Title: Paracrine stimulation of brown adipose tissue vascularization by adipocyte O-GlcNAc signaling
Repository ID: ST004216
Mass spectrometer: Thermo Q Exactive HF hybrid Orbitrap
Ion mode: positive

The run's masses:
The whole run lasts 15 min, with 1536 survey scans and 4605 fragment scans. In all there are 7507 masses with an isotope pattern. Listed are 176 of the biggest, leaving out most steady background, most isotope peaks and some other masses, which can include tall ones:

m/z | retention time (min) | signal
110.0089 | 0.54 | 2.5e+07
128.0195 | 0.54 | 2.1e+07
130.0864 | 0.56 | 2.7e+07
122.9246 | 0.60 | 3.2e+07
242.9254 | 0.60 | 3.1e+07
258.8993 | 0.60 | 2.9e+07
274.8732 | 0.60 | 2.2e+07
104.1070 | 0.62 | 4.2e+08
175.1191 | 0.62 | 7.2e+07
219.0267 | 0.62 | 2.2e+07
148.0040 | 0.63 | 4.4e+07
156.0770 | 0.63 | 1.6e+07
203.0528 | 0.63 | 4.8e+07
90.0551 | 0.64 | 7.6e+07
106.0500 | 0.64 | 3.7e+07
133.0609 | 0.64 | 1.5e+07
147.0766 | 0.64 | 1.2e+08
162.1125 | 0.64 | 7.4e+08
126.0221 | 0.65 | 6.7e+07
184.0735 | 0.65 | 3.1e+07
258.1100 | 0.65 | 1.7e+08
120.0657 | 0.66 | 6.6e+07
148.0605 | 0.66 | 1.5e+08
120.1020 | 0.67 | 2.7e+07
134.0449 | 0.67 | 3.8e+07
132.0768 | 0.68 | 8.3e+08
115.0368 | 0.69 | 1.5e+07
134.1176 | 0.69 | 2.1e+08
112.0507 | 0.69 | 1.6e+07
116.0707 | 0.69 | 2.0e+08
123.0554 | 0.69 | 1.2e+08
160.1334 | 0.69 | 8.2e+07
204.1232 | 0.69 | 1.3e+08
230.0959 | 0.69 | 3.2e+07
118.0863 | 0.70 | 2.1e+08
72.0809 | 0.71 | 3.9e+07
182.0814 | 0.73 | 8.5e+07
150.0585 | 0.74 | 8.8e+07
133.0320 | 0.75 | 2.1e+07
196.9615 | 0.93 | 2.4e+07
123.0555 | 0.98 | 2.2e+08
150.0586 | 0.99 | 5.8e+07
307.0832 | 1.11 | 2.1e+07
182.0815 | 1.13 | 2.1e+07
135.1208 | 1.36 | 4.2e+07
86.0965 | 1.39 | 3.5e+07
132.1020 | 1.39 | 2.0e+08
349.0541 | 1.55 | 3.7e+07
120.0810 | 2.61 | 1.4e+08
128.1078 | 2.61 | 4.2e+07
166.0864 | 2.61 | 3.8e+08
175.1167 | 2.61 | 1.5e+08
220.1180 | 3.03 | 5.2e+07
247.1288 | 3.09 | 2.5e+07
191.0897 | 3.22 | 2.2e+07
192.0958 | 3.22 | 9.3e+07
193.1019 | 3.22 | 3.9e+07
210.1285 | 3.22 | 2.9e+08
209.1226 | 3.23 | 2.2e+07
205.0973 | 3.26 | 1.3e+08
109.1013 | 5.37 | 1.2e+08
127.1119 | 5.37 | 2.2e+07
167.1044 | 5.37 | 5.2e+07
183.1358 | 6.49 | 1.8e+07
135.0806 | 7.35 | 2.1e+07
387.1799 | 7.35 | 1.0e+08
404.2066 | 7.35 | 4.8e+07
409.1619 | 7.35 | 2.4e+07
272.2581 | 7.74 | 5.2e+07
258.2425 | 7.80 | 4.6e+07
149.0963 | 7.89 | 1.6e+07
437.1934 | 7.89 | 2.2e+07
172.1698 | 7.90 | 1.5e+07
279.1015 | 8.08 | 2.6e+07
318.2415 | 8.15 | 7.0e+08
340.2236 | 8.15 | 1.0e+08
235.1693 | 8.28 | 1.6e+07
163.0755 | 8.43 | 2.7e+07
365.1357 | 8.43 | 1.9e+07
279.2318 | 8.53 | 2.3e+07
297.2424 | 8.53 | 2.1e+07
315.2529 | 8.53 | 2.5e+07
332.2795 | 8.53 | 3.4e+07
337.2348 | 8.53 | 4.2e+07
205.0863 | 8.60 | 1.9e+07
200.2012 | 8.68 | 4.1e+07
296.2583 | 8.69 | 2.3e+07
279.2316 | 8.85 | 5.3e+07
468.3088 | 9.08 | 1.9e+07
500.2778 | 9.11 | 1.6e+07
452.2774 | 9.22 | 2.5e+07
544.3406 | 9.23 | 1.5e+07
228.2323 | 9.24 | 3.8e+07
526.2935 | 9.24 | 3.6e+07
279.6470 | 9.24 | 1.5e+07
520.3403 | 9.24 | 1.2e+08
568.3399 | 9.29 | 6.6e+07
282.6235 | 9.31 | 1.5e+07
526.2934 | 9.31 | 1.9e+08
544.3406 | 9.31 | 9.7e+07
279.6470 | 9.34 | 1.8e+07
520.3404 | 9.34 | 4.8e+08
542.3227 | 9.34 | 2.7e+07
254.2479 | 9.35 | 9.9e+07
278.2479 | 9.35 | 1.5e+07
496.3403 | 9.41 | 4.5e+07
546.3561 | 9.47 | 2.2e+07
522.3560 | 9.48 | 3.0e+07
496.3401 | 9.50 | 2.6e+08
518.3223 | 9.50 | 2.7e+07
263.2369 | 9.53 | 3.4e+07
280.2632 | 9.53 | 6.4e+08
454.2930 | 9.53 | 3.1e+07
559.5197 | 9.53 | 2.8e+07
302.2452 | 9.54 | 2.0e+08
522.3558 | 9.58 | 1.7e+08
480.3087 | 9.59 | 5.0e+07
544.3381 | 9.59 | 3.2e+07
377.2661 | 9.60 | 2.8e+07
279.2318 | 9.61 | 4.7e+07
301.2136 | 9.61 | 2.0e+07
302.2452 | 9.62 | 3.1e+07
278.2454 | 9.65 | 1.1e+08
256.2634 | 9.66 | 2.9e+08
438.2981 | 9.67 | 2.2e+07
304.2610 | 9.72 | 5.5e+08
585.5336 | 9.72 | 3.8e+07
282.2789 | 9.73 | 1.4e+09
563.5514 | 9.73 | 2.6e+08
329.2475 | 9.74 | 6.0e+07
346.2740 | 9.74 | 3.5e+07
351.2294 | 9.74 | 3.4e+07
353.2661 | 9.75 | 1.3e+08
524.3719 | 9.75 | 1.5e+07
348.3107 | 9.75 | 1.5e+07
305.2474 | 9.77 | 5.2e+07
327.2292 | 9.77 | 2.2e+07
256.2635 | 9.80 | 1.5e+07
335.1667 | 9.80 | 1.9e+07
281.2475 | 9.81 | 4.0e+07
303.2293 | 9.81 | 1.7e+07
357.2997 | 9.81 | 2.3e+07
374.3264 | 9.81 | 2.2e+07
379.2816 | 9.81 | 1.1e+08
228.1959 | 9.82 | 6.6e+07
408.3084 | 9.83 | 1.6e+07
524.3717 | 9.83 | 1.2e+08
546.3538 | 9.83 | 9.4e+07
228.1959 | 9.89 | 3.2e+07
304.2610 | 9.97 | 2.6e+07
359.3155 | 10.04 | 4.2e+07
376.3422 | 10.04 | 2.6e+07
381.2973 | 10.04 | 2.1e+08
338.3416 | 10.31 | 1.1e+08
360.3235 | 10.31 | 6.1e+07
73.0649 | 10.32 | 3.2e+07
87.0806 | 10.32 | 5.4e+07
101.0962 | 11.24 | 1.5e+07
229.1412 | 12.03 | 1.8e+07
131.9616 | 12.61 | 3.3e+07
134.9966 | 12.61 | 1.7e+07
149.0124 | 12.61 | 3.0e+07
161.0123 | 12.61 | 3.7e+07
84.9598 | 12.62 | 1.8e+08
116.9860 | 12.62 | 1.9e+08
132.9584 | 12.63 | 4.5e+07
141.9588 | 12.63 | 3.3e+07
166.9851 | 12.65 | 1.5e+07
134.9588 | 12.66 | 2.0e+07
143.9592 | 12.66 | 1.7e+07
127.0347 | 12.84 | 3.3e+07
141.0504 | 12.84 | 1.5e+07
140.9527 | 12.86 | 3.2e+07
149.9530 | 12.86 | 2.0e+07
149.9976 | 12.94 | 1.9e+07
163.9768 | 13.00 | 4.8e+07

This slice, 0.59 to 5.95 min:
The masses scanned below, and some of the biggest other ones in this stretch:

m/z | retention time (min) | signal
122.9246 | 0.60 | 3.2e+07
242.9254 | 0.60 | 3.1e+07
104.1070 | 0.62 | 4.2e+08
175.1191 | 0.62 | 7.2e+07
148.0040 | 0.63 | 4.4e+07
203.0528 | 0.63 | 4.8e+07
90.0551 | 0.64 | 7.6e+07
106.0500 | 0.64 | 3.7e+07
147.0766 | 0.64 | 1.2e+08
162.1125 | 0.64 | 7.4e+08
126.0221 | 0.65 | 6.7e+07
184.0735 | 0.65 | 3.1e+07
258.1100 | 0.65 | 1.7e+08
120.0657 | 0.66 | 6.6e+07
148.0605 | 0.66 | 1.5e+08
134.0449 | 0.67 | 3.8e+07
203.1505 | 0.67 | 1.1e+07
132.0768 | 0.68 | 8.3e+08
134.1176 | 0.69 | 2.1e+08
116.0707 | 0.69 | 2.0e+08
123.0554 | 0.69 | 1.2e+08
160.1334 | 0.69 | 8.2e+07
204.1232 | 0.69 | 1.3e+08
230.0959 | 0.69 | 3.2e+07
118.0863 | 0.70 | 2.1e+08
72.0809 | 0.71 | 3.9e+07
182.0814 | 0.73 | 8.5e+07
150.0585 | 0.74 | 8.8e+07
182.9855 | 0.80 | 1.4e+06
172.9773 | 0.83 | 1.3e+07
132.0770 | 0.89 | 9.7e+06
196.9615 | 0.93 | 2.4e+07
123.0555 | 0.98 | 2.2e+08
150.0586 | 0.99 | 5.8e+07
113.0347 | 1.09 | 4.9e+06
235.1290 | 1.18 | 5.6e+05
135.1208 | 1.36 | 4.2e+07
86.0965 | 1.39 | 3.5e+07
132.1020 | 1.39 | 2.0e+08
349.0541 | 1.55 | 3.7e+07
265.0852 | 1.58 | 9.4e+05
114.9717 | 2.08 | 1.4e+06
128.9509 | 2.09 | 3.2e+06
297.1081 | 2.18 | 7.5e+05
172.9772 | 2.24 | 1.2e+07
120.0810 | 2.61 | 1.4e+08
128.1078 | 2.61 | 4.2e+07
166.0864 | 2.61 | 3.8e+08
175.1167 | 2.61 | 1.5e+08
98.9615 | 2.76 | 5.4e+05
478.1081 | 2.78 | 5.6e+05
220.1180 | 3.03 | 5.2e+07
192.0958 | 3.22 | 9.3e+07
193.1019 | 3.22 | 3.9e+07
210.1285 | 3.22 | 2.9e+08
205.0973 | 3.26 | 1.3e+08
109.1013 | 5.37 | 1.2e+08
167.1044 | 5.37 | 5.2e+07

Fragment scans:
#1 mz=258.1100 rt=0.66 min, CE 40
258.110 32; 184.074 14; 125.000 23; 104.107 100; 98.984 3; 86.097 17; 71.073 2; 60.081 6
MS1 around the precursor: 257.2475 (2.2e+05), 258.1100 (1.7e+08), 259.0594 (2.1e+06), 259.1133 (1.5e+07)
Ion formula probably C10H21KNO4+. This ion alone may not settle the call. (p = 0.86).
Fragment ions:
- 60.081 C3H10N+
- 86.097 C5H12N+
- 104.107 C5H14NO+
- 125.000 C4H6KO2+
- 258.110 C10H21KNO4+ precursor

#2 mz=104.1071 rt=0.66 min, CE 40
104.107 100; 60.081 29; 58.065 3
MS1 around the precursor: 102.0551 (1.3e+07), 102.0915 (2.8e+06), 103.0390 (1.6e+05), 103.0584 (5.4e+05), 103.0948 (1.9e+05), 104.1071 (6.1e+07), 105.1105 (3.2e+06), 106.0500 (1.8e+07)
Ion formula C5H14NO+; adduct and structure open. (p = 1.00). Likely class: Organonitrogen compounds. Possibly formed in the source.
Fragment ions:
- 58.065 C3H8N+ (loss of C2H6O)
- 60.081 C3H10N+ (loss of C2H4O)
- 104.107 C5H14NO+ precursor

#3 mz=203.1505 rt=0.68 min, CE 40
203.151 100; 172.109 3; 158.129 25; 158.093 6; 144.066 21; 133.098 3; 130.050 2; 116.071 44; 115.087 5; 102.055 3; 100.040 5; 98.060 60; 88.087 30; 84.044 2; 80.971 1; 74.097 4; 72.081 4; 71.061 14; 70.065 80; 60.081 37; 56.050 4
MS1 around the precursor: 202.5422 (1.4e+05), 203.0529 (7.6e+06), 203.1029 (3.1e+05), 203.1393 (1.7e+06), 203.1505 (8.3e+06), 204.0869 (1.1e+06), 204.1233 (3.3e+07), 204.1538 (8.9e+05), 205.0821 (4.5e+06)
[M+H]+ of C8H18N4O2; a weak lead is Symmetric dimethylarginine, CN=C(NC)NCCCC(N)C(=O)O or something close to it. (p = 0.50) The spectrum may be mixed.
Chance of each structure for C8H18N4O2 [M+H]+:
- Symmetric dimethylarginine, CN=C(NC)NCCCC(N)C(=O)O 42%
- not listed 58%
Fragment ions:
- 56.050 C3H6N+
- 60.081 C3H10N+
- 70.065 C4H8N+
- 71.061 C3H7N2+
- 72.081 C4H10N+
- 74.097 C4H12N+
- 88.087 C3H10N3+
- 98.060 C5H8NO+
- 100.040 C4H6NO2+
- 115.087 C5H11N2O+ (loss of C3H8N2O)
- 116.071 C5H10NO2+ (loss of C3H9N3)
- 158.093 C6H12N3O2+ (loss of C2H7N)
- 158.129 C7H16N3O+ (loss of CH3NO)
- 203.151 C8H19N4O2+ precursor

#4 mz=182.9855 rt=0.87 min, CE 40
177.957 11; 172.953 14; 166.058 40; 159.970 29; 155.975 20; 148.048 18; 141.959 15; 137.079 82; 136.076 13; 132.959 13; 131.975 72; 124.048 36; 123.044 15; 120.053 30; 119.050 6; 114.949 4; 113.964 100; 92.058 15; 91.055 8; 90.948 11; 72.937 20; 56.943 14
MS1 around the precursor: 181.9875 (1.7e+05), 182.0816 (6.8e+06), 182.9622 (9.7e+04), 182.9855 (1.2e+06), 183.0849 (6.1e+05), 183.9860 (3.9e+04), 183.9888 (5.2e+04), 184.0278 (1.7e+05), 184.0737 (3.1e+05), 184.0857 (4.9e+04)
Mass differences fit HCN to 155.975. No confident formula. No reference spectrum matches.

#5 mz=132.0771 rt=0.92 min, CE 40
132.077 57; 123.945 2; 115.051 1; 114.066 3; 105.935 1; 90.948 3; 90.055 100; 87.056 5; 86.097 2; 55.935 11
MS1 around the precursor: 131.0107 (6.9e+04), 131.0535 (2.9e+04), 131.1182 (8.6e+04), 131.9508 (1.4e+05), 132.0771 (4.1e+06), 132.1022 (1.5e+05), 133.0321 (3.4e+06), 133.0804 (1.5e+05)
Likely Creatine, CN(CC(=O)O)C(=N)N (C4H9N3O2, [M+H]+). (p = 0.84). Likely class: Carboxylic acids and derivatives.
Chance of each structure for C4H9N3O2 [M+H]+:
- Creatine, CN(CC(=O)O)C(=N)N 84%
- not listed 16%
Fragment ions:
- 87.056 C3H7N2O+ (loss of CH3NO)
- 90.055 C3H8NO2+ (loss of CH2N2)
- 132.077 C4H10N3O2+ precursor

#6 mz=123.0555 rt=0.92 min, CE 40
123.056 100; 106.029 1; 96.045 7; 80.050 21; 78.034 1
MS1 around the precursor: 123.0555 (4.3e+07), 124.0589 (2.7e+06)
Likely Nicotinamide, NC(=O)c1cccnc1 (C6H6N2O, [M+H]+). (p = 0.90). Likely class: Pyridines and derivatives.
Chance of each structure for C6H6N2O [M+H]+:
- Nicotinamide, NC(=O)c1cccnc1 90%
- not listed 10%
Fragment ions:
- 78.034 C5H4N+ (loss of CH3NO)
- 80.050 C5H6N+ (loss of HNCO)
- 96.045 C5H6NO+ (loss of HCN)
- 106.029 C6H4NO+ (loss of NH3)
- 123.056 C6H7N2O+ precursor

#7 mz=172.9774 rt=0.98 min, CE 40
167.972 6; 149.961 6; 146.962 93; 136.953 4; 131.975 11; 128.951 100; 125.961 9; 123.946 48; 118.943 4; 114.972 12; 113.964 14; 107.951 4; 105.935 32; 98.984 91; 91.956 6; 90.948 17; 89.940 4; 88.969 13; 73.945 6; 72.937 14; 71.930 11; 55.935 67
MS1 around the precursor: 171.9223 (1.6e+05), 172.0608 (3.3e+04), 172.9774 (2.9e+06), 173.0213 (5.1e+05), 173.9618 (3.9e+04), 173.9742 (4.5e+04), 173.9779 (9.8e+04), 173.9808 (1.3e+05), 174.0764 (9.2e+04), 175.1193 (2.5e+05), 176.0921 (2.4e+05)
Reads as inorganic or metal-containing ion. (p = 0.80)

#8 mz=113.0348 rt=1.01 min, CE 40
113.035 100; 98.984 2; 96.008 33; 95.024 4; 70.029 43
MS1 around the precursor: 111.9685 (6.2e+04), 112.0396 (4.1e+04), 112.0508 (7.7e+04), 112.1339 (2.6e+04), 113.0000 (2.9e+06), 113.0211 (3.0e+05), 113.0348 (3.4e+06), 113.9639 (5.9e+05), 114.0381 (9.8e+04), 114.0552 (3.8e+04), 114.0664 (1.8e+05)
Likely Uracil, O=c1cc[nH]c(=O)[nH]1 (C4H4N2O2, [M+H]+). (p = 0.80) Likely class: Diazines. The spectrum may be mixed.
Chance of each structure for C4H4N2O2 [M+H]+:
- Uracil, O=c1cc[nH]c(=O)[nH]1 80%
- not listed 20%
Fragment ions:
- 70.029 C3H4NO+ (loss of HNCO)
- 95.024 C4H3N2O+ (loss of H2O)
- 96.008 C4H2NO2+ (loss of NH3)
- 113.035 C4H5N2O2+ precursor

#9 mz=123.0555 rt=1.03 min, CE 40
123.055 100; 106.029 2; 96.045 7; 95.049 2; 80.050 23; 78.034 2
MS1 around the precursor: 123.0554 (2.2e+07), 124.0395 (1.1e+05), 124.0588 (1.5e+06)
Likely Nicotinamide, NC(=O)c1cccnc1 (C6H6N2O, [M+H]+). (p = 0.89). Likely class: Pyridines and derivatives.
Chance of each structure for C6H6N2O [M+H]+:
- Nicotinamide, NC(=O)c1cccnc1 89%
- not listed 11%
Fragment ions:
- 78.034 C5H4N+ (loss of CH3NO)
- 80.050 C5H6N+ (loss of HNCO)
- 96.045 C5H6NO+ (loss of HCN)
- 106.029 C6H4NO+ (loss of NH3)
- 123.055 C6H7N2O+ precursor

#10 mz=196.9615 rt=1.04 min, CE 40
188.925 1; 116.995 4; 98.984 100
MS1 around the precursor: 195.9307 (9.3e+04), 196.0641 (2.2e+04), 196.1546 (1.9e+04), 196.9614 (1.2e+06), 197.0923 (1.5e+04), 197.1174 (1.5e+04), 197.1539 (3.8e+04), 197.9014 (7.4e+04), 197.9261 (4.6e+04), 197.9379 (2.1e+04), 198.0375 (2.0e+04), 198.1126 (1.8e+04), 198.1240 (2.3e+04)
Reads as inorganic or metal-containing ion. This scan alone may not settle the call. (p = 0.78)

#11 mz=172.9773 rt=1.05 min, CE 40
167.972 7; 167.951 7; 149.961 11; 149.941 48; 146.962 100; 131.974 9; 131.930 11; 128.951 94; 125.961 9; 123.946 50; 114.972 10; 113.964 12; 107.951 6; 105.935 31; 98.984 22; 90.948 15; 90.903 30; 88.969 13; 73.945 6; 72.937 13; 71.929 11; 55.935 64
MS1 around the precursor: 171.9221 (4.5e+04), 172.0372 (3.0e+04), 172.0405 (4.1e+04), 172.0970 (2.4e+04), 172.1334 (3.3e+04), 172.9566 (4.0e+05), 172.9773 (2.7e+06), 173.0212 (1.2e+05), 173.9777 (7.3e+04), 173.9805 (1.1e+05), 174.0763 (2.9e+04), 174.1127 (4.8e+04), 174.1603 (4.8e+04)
Reads as inorganic or metal-containing ion. (p = 0.80)

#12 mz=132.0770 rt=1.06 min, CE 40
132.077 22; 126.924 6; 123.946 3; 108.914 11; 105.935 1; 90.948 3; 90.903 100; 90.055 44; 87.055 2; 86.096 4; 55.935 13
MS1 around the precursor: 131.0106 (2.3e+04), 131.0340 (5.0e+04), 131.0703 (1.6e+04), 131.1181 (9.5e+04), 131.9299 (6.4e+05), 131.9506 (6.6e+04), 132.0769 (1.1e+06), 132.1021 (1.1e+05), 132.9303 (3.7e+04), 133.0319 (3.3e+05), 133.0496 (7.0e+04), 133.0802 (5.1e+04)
Ion formula C4H10N3O2+; adduct and structure open. This scan alone may not settle the call. Some main peaks are unassigned, so the spectrum may be mixed.

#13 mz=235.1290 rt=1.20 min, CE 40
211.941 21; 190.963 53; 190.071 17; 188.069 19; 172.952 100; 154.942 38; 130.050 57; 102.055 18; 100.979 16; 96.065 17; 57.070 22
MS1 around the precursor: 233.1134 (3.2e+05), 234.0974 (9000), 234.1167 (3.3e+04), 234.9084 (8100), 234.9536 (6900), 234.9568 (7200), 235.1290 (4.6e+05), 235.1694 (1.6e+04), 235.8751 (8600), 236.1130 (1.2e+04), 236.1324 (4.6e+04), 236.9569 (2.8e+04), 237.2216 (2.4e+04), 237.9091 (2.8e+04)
Mass differences fit C2H7N to 190.071. No confident formula. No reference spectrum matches.

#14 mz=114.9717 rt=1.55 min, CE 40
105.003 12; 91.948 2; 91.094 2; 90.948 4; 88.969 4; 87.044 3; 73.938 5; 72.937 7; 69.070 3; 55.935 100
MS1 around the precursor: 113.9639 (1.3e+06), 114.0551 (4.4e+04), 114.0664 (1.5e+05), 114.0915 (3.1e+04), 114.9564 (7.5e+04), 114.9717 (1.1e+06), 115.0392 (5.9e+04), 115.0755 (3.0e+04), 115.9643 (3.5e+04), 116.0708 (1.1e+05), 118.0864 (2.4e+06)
Reads as inorganic or metal-containing ion. (p = 0.80)

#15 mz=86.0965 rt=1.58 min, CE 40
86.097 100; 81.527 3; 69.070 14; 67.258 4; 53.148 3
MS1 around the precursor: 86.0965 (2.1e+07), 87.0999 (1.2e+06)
Ion formula C5H12N+; adduct and structure open. Possibly formed in the source. (p = 0.95).
Fragment ions:
- 69.070 C5H9+ (loss of NH3)
- 86.097 C5H12N+ precursor

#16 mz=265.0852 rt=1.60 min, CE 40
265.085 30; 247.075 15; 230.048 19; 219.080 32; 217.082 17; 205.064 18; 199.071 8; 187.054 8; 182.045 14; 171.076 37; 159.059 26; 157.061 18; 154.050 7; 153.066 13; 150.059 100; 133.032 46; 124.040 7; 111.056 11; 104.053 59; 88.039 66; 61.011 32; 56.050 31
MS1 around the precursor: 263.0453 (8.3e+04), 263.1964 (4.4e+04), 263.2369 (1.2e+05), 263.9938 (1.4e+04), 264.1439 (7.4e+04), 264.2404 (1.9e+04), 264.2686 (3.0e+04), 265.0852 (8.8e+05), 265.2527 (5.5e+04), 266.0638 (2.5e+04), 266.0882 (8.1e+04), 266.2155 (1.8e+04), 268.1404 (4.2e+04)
[M+H]+ of C9H16N2O5S; a weak lead is Asp-Met, CSCCC(NC(=O)C(N)CC(=O)O)C(=O)O or something close to it. (p = 0.62). Likely class: Carboxylic acids and derivatives.
Fragment ions:
- 56.050 C3H6N+
- 61.011 C2H5S+
- 88.039 C3H6NO2+
- 104.053 C4H10NS+
- 111.056 C5H7N2O+
- 124.040 C6H6NO2+
- 133.032 C5H9O2S+
- 150.059 C5H12NO2S+
- 153.066 C7H9N2O2+
- 154.050 C7H8NO3+
- 157.061 C6H9N2O3+
- 159.059 C6H11N2OS+
- 171.076 C7H11N2O3+ (loss of C2H6O2S)
- 182.045 C8H8NO4+
- 187.054 C7H11N2O2S+ (loss of C2H6O3)
- 199.071 C8H11N2O4+
- 205.064 C7H13N2O3S+ (loss of C2H4O2)
- 217.082 C8H13N2O5+ (loss of CH4S)
- 219.080 C8H15N2O3S+ (loss of CH2O2)
- 230.048 C9H12NO4S+ (loss of H2O + NH3)
- 247.075 C9H15N2O4S+ (loss of H2O)
- 265.085 C9H17N2O5S+ precursor

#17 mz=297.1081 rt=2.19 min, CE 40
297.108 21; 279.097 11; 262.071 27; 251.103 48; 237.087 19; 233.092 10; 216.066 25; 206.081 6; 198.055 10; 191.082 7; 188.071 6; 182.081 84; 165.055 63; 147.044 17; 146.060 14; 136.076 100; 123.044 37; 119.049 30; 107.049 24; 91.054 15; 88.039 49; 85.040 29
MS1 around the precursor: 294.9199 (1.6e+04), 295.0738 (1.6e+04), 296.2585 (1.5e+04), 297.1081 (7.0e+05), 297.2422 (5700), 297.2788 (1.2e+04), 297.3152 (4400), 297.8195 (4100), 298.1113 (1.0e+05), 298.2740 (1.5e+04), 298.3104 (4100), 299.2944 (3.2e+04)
[M+H]+ of C13H16N2O6; probably Aspartyltyrosine, NC(CC(=O)O)C(=O)NC(Cc1ccc(O)cc1)C(=O)O or a near isomer. (p = 0.73). Likely class: Carboxylic acids and derivatives.
Fragment ions:
- 85.040 C3H5N2O+
- 88.039 C3H6NO2+
- 91.054 C7H7+
- 107.049 C7H7O+
- 119.049 C8H7O+
- 123.044 C7H7O2+
- 136.076 C8H10NO+
- 146.060 C9H8NO+
- 147.044 C9H7O2+
- 165.055 C9H9O3+
- 182.081 C9H12NO3+
- 188.071 C11H10NO2+
- 191.082 C10H11N2O2+
- 198.055 C12H8NO2+
- 206.081 C11H12NO3+ (loss of C2H5NO3)
- 216.066 C12H10NO3+
- 233.092 C12H13N2O3+ (loss of CH2O2 + H2O)
- 237.087 C11H13N2O4+ (loss of C2H4O2)
- 251.103 C12H15N2O4+ (loss of CH2O2)
- 262.071 C13H12NO5+ (loss of H2O + NH3)
- 279.097 C13H15N2O5+ (loss of H2O)
- 297.108 C13H17N2O6+ precursor

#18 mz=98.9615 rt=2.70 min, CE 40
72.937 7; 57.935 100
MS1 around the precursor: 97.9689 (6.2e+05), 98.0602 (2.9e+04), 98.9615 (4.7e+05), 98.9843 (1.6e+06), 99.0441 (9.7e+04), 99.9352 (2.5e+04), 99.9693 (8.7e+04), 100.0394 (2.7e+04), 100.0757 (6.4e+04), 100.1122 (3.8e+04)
Reads as inorganic or metal-containing ion. (p = 0.80) The spectrum may be mixed.

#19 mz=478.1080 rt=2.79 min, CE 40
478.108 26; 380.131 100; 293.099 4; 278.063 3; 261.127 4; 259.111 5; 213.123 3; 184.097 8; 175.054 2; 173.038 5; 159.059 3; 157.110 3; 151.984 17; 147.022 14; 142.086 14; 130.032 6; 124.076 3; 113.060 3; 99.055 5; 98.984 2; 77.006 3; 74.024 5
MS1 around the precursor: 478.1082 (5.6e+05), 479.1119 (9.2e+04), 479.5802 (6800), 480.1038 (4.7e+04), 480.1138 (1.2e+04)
Mass differences fit H3PO4 to 380.131. No confident formula. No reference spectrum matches.

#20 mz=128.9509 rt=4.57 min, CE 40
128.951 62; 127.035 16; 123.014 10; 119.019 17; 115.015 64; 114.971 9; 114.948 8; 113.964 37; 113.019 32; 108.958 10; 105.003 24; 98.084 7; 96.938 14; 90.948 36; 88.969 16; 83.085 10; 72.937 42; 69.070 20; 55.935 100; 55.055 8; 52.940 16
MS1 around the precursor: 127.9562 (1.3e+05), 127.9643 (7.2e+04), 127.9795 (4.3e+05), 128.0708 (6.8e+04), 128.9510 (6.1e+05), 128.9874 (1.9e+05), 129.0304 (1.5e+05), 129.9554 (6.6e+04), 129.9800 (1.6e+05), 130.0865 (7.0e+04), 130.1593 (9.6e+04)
Reads as inorganic or metal-containing ion. (p = 0.80) The spectrum may be mixed.

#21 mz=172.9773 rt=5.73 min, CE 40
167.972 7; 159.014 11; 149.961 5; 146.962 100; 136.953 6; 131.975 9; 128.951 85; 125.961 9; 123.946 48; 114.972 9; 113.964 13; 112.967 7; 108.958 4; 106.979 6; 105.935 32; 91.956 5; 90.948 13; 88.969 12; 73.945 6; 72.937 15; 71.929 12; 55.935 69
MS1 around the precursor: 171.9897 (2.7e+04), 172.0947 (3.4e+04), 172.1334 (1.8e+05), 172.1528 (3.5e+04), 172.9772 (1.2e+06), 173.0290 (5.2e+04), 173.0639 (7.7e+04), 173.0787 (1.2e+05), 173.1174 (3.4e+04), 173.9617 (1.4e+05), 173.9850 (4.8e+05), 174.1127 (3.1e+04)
Reads as inorganic or metal-containing ion. (p = 0.80)

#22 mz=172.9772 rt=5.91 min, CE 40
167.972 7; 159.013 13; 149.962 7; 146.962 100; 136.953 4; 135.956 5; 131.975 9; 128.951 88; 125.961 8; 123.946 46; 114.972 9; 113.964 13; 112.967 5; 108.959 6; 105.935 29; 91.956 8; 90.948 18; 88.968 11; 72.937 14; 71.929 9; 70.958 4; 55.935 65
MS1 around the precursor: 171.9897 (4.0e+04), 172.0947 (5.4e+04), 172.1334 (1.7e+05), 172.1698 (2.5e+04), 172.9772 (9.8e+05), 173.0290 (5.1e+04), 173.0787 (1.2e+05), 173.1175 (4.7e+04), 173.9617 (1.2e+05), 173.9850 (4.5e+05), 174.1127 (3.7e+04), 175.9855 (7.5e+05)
Reads as inorganic or metal-containing ion. (p = 0.80)

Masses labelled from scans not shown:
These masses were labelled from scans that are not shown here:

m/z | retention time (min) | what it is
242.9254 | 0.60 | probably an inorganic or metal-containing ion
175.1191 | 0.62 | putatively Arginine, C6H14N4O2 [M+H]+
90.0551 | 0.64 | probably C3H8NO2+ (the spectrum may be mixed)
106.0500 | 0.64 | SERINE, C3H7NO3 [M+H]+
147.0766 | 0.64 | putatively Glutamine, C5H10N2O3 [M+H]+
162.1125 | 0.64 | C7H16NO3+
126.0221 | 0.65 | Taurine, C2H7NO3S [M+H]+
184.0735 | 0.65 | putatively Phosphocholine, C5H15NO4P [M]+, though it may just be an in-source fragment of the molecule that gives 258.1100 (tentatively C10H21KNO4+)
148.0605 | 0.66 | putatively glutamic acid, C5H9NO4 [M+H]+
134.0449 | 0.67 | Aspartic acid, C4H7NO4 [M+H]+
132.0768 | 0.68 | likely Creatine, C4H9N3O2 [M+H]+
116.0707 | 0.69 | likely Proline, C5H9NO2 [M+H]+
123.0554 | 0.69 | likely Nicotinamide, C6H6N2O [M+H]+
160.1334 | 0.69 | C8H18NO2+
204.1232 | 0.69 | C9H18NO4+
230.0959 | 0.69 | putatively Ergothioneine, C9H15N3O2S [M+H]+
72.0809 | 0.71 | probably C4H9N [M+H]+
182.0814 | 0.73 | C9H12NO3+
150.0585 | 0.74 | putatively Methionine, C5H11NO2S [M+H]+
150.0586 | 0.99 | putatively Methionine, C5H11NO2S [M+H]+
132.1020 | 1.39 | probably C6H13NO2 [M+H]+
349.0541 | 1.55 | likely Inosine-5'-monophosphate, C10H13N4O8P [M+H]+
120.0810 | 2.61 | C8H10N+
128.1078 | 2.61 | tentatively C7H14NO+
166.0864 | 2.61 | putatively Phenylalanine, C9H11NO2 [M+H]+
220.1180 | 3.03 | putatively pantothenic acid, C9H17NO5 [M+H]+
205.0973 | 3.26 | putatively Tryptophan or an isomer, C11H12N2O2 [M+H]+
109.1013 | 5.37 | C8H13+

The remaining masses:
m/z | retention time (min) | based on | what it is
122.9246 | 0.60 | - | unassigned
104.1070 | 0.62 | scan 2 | C5H14NO+
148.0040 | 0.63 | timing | probably [M+Na]+ of the molecule that gives 126.0221 (Taurine)
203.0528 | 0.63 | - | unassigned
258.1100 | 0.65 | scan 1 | tentatively C10H21KNO4+
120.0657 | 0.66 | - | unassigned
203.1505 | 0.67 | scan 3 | tentatively Symmetric dimethylarginine or an isomer, C8H18N4O2 [M+H]+ (the spectrum may be mixed)
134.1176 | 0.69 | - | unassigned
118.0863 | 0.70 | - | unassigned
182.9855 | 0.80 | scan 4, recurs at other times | unassigned (perhaps background, or a peak's tail)
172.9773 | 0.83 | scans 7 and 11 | probably an inorganic or metal-containing ion
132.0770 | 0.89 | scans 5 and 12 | likely Creatine, C4H9N3O2 [M+H]+
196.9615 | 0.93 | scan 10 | probably an inorganic or metal-containing ion
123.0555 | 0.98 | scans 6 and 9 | likely Nicotinamide, C6H6N2O [M+H]+
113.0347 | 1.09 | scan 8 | likely Uracil, C4H4N2O2 [M+H]+ (the spectrum may be mixed)
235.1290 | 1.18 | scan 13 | unassigned
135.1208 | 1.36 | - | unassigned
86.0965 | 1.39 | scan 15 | probably C5H12N+
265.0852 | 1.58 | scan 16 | tentatively Asp-Met or an isomer, C9H16N2O5S [M+H]+
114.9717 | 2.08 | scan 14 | probably an inorganic or metal-containing ion
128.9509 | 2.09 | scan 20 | probably an inorganic or metal-containing ion
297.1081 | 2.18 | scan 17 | likely Aspartyltyrosine or an isomer, C13H16N2O6 [M+H]+
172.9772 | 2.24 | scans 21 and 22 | probably an inorganic or metal-containing ion
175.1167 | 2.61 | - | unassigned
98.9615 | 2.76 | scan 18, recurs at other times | probably an inorganic or metal-containing ion (perhaps background, or a peak's tail)
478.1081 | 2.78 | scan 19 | unassigned
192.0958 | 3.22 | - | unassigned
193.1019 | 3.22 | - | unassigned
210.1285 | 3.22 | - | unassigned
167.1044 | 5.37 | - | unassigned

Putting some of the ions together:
- At 0.65 min, 2 masses probably come from one molecule, Taurine (C2H7NO3S): 126.0221 [M+H]+ and 148.0040 [M+Na]+.